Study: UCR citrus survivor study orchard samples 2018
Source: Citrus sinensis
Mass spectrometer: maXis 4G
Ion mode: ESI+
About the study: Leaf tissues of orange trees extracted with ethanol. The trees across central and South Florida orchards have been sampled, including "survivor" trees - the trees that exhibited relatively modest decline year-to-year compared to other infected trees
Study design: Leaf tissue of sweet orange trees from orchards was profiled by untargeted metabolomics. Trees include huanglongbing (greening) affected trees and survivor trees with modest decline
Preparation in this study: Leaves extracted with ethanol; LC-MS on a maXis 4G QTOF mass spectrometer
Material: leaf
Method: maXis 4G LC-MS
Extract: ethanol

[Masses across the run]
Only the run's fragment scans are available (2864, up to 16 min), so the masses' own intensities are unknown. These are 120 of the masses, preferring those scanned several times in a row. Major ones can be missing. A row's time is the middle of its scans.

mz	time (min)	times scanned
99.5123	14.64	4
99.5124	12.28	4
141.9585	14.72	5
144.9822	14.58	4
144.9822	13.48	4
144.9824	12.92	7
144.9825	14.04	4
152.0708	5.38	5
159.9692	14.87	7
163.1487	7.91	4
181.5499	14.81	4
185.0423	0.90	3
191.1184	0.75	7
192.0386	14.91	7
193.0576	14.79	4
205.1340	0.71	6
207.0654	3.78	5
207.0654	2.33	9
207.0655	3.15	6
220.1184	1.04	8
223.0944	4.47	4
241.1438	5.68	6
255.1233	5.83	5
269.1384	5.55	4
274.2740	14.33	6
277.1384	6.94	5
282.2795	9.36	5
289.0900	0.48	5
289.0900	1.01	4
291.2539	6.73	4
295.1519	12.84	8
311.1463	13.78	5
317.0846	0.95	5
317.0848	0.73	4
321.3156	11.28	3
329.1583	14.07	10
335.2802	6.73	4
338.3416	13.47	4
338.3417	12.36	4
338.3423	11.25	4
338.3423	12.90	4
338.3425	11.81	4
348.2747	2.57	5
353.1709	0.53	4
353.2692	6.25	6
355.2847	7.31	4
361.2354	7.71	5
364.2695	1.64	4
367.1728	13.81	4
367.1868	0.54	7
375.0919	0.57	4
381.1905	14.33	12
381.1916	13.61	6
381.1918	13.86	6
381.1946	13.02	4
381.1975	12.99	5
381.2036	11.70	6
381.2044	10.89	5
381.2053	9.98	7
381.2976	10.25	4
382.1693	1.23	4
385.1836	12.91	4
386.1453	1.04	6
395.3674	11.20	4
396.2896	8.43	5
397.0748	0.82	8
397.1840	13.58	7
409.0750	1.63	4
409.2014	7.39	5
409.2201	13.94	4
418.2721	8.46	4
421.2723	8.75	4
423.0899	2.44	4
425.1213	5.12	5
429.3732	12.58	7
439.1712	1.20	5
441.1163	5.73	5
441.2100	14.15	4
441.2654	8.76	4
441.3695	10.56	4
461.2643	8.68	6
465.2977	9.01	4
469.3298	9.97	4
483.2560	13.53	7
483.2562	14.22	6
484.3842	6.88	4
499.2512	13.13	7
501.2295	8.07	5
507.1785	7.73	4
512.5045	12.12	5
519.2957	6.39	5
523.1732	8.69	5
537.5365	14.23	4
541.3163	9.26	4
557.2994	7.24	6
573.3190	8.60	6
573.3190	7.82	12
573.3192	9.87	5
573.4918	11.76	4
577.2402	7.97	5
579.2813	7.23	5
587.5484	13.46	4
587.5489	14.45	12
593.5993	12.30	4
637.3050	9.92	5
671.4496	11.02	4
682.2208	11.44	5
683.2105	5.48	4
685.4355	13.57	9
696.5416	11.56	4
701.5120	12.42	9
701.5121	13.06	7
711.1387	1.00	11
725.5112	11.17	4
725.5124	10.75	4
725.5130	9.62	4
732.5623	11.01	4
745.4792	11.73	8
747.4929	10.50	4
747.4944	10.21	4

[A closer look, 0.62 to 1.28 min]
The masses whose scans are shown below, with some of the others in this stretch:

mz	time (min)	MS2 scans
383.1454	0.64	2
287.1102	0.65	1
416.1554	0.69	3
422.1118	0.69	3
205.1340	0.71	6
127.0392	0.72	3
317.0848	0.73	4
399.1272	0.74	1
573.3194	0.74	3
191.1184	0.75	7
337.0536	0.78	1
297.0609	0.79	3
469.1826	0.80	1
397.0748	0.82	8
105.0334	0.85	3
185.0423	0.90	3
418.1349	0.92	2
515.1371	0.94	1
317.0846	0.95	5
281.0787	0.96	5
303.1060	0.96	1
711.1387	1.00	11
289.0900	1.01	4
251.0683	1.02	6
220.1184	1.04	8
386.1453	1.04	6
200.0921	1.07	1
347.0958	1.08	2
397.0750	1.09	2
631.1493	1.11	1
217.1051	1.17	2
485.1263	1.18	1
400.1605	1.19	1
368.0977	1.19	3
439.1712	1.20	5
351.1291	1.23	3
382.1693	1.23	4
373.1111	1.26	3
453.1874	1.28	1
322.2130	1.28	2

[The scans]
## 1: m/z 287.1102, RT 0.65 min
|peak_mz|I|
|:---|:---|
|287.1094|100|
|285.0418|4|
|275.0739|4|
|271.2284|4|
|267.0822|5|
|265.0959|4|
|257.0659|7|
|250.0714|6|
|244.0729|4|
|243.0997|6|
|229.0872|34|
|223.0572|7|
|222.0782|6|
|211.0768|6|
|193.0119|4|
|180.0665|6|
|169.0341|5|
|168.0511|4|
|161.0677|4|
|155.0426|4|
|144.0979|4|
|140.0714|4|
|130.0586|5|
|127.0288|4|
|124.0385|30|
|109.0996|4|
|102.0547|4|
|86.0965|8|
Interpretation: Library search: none. No confident formula. Small ions: 102.0547 C4H8NO2+, 86.0965 C5H12N+.

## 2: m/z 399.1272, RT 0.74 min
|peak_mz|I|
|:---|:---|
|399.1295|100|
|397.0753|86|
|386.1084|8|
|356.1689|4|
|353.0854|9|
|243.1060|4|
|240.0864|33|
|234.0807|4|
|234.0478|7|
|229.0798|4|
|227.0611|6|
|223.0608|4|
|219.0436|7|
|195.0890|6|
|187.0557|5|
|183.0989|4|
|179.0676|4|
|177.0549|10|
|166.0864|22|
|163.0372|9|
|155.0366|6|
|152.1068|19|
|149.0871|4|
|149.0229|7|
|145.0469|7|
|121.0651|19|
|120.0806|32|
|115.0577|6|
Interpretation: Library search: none. No confident formula. Losses from the precursor: C2H6O to 353.0854. Small ions: 121.0651 C8H9O+, 120.0806 C8H10N+.

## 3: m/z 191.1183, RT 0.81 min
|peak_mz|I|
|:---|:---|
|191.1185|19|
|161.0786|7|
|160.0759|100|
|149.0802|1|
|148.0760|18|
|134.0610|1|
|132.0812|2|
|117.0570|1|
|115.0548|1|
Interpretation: [M+H]+ of C11H14N2O, probably N-Methylserotonin, CNCCc1c[nH]c2ccc(O)cc12.
Candidates for C11H14N2O [M+H]+, with the chance of each:
  N-Methylserotonin, CNCCc1c[nH]c2ccc(O)cc12: 78%
  none of these: 22%
Annotated peaks:
  m/z 148.0760 C9H10NO+ (loss of C2H5N)
  m/z 160.0759 C10H10NO+ (loss of CH5N)
  m/z 191.1185 C11H15N2O+ precursor

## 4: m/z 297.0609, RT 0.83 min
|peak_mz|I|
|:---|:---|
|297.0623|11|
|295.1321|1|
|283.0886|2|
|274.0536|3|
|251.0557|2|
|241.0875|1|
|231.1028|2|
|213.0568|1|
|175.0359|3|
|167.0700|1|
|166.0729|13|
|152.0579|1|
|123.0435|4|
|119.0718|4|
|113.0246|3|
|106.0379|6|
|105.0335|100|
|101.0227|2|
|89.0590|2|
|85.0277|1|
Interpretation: Likely formula C13H12O8 ([M+H]+, ion C13H13O8+). A better scan would help confirm this.
Annotated peaks:
  m/z 105.0335 C7H5O+
  m/z 297.0623 C13H13O8+ precursor

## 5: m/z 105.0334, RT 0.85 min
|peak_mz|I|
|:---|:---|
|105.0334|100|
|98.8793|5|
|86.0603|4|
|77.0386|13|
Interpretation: Likely formula C7H4O ([M+H]+, ion C7H5O+).
Candidates for C7H4O [M+H]+, with the chance of each:
  bicyclo[4.1.0]hepta-1,3,5-trien-7-one, O=c1c2ccccc12: 7%
  bicyclo[3.1.0]hexa-1,3,5-triene-2-carbaldehyde, O=Cc1ccc2cc1-2: 4%
  none of these: 89%
Annotated peaks:
  m/z 77.0386 C6H5+ (loss of CO)
  m/z 105.0334 C7H5O+ precursor

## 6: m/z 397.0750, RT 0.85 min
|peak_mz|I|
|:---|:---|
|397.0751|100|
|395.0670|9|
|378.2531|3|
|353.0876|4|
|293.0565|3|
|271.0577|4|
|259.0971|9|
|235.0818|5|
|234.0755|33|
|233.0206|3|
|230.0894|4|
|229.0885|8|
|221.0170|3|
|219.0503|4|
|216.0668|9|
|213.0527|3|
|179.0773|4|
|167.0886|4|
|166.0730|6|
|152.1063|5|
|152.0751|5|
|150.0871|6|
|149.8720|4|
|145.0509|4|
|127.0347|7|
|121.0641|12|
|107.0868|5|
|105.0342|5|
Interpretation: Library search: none. No confident formula. Small ions: 145.0509 C7H5N4+.

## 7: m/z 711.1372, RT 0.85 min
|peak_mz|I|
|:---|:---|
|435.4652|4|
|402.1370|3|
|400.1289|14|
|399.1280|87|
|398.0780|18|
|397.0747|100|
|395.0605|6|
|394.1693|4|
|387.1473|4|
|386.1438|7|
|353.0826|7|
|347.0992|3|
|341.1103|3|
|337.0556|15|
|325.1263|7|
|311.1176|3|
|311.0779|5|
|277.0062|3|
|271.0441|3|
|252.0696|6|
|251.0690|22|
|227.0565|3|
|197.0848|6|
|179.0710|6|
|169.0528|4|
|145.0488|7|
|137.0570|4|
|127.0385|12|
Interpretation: Best ion formula, uncertain: C28H32NaO20+.
Annotated peaks:
  m/z 127.0385 C6H7O3+
  m/z 137.0570 C6H10NaO2+
  m/z 145.0488 C6H9O4+
  m/z 179.0710 C10H11O3+
  m/z 251.0690 C14H12NaO3+
  m/z 325.1263 C14H22NaO7+
  m/z 337.0556 C15H13O9+
  m/z 353.0826 C23H13O4+
  m/z 397.0747 C15H18NaO11+

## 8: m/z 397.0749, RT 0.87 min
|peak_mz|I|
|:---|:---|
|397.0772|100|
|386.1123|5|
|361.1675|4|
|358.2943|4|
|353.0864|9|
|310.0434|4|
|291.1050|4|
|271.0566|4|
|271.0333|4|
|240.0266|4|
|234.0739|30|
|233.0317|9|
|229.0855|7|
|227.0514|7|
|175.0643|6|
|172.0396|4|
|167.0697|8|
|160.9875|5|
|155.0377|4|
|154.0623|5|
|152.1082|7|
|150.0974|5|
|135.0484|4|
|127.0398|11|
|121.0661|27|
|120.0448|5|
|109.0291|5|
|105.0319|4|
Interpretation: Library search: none. No confident formula. Losses from the precursor: CO2 to 353.0864. Small ions: 127.0398 C6H7O3+, 109.0291 C6H5O2+.

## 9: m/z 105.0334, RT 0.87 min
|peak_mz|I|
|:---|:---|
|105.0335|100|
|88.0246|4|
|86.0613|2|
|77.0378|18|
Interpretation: Composition C7H5O+; not identified further. A better scan would help confirm this.
Annotated peaks:
  m/z 77.0378 C6H5+ (loss of CO)
  m/z 105.0335 C7H5O+ precursor

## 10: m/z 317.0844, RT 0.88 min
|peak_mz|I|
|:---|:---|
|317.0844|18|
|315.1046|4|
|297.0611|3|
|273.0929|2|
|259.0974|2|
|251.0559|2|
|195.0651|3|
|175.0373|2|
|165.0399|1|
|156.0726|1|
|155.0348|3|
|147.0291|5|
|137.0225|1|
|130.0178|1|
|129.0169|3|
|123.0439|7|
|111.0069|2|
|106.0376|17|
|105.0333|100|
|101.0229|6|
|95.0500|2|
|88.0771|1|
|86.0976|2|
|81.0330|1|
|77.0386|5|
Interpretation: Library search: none. No confident formula. Small ions: 101.0229 C4H5O3+.

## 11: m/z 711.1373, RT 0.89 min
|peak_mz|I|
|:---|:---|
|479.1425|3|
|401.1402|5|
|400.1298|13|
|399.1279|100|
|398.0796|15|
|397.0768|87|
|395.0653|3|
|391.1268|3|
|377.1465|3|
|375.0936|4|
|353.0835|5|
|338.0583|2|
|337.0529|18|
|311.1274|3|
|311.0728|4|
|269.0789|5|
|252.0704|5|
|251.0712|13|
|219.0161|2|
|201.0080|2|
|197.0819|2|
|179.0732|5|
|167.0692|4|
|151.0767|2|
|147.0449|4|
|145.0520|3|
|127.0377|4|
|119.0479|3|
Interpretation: Best ion formula, uncertain: C28H32NaO20+.
Annotated peaks:
  m/z 251.0712 C16H11O3+
  m/z 269.0789 C14H14NaO4+
  m/z 337.0529 C13H14NaO9+
  m/z 353.0835 C14H18NaO9+
  m/z 375.0936 C15H19O11+
  m/z 397.0768 C17H17O11+

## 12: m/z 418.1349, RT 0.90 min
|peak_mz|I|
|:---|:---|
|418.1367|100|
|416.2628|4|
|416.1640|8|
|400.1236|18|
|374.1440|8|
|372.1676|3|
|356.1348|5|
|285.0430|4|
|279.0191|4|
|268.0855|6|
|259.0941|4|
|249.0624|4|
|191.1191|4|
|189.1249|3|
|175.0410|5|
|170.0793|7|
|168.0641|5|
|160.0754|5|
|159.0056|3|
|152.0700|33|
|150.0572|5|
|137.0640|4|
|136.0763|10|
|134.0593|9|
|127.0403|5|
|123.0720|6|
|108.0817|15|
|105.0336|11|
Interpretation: Likely formula C17H23NO11 ([M+H]+, ion C17H24NO11+).
Candidates for C17H23NO11 [M+H]+, with the chance of each:
  Cc1ncc(COC2OC(COC(=O)CC(=O)O)C(O)C(O)C2O)c(CO)c1O: 44%
  none of these: 56%
Annotated peaks:
  m/z 105.0336 C7H5O+
  m/z 108.0817 C7H10N+
  m/z 134.0593 C8H8NO+
  m/z 136.0763 C8H10NO+
  m/z 152.0700 C8H10NO2+
  m/z 160.0754 C10H10NO+
  m/z 249.0624 C12H11NO5+•
  m/z 356.1348 C16H22NO8+ (loss of CH2O3)
  m/z 374.1440 C16H24NO9+ (loss of CO2)
  m/z 400.1236 C17H22NO10+ (loss of H2O)
  m/z 418.1367 C17H24NO11+ precursor

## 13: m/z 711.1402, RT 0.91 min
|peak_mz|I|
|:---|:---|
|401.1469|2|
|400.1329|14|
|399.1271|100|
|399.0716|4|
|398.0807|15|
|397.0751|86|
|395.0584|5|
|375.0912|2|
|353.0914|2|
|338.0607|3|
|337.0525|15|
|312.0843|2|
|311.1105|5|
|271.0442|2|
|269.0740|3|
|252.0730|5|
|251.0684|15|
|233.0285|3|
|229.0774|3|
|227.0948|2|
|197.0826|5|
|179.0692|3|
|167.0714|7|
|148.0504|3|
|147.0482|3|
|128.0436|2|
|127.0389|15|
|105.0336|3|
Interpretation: Best ion formula, uncertain: C28H32NaO20+.
Annotated peaks:
  m/z 127.0389 C6H7O3+
  m/z 167.0714 C9H11O3+
  m/z 251.0684 C14H12NaO3+
  m/z 311.1105 C13H20NaO7+
  m/z 337.0525 C13H14NaO9+
  m/z 395.0584 C15H16NaO11+

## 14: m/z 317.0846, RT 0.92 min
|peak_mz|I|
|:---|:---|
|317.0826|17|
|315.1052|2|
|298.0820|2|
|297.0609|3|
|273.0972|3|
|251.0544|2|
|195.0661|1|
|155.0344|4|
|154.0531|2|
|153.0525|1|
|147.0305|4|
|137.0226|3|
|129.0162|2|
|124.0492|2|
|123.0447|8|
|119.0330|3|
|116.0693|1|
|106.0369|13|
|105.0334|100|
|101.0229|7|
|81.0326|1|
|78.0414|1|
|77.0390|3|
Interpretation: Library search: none. No confident formula. Small ions: 123.0447 C7H7O2+, 101.0229 C4H5O3+.

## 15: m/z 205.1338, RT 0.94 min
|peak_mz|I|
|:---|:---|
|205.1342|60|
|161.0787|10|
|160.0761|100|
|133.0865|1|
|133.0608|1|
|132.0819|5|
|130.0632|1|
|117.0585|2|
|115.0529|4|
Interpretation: Likely formula C12H16N2O ([M+H]+, ion C12H17N2O+). A better scan would help confirm this.
Annotated peaks:
  m/z 132.0819 C9H10N+ (loss of C3H7NO)
  m/z 160.0761 C10H10NO+ (loss of C2H7N)
  m/z 205.1342 C12H17N2O+ precursor

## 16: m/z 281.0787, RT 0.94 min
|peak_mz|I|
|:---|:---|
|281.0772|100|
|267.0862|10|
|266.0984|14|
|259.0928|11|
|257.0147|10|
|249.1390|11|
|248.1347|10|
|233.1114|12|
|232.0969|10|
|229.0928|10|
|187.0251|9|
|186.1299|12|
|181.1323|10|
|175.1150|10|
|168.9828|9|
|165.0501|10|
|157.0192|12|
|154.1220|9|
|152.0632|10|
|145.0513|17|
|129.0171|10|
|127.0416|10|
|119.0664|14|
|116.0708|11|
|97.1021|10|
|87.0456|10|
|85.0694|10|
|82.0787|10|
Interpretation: Best ion formula, uncertain: C15H14NaO4+. A better scan would help confirm this. Some main peaks are unassigned, so the spectrum may be mixed.

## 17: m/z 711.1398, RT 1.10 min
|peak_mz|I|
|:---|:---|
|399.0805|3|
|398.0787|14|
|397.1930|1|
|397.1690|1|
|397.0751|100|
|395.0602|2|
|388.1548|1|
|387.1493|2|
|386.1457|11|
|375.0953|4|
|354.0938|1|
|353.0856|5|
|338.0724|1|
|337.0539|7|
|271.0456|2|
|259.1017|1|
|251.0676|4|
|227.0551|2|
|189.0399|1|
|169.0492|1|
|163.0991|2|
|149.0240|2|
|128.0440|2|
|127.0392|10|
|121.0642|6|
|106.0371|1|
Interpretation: Best ion formula, uncertain: C28H32NaO20+.
Annotated peaks:
  m/z 121.0642 C8H9O+
  m/z 127.0392 C6H7O3+
  m/z 337.0539 C13H14NaO9+

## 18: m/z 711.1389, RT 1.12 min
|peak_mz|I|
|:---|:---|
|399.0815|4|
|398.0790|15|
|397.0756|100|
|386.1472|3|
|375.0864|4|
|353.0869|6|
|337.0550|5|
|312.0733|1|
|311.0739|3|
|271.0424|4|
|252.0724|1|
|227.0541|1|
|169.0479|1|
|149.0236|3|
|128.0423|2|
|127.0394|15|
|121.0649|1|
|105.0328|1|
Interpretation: Best ion formula, uncertain: C28H32NaO20+.
Annotated peaks:
  m/z 127.0394 C6H7O3+
  m/z 337.0550 C15H13O9+
  m/z 353.0869 C16H17O9+

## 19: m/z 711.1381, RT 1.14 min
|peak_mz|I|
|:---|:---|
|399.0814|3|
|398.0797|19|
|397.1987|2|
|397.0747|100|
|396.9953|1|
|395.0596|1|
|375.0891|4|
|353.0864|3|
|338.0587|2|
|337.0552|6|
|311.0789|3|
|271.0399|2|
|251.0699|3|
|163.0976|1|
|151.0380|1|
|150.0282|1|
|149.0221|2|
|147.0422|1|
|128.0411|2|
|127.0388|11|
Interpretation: Best ion formula, uncertain: C28H32NaO20+.
Annotated peaks:
  m/z 127.0388 C6H7O3+
  m/z 337.0552 C15H13O9+
  m/z 375.0891 C13H20NaO11+
  m/z 397.0747 C15H18NaO11+

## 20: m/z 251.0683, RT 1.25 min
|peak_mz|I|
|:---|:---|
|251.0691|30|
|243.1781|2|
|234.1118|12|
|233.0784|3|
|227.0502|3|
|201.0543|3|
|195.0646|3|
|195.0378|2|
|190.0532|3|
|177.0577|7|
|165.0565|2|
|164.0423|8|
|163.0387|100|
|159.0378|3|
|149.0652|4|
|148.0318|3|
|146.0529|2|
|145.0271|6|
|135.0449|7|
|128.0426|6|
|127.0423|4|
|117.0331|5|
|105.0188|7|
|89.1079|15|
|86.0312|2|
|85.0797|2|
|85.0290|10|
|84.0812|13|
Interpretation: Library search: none. No confident formula. Small ions: 105.0188 C3H5O4+, 89.1079 C4H13N2+, 85.0290 C4H5O2+, 84.0812 C5H10N+.

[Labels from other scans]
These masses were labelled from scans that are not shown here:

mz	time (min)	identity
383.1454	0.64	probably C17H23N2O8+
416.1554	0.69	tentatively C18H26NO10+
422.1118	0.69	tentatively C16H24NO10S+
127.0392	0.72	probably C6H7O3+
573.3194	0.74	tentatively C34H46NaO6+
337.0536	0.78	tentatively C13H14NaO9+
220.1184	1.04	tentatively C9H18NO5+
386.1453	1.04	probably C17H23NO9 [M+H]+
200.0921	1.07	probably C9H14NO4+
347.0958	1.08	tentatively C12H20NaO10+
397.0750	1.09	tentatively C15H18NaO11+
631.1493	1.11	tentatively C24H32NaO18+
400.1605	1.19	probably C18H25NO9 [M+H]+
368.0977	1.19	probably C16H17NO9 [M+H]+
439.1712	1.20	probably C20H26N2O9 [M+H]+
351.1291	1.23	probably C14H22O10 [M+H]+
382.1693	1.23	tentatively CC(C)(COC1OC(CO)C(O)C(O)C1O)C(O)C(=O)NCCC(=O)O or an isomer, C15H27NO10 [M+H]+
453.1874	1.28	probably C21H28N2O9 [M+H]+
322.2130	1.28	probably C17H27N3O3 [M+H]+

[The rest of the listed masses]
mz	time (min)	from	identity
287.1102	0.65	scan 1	unlabelled
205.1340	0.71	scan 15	probably C12H16N2O [M+H]+
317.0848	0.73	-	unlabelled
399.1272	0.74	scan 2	unlabelled
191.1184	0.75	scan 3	likely N-Methylserotonin, C11H14N2O [M+H]+
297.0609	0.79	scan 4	probably C13H12O8 [M+H]+
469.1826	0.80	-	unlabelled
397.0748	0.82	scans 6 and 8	unlabelled
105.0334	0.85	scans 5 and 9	probably C7H4O [M+H]+
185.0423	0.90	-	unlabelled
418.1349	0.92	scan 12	probably C17H23NO11 [M+H]+
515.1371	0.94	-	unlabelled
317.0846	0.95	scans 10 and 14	unlabelled
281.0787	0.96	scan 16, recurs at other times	tentatively C15H14NaO4+ (the spectrum may be mixed) (perhaps background, or a peak's tail)
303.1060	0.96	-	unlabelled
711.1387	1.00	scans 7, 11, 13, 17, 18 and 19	tentatively C28H32NaO20+
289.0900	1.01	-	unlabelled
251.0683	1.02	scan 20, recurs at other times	unlabelled (perhaps background, or a peak's tail)
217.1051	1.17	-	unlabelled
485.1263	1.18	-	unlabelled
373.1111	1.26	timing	probably [M+Na]+ of the molecule that gives 351.1291 (C14H22O10)

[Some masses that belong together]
- At 1.23 min, 2 masses probably come from one molecule, C14H22O10: 351.1291 [M+H]+ and 373.1111 [M+Na]+.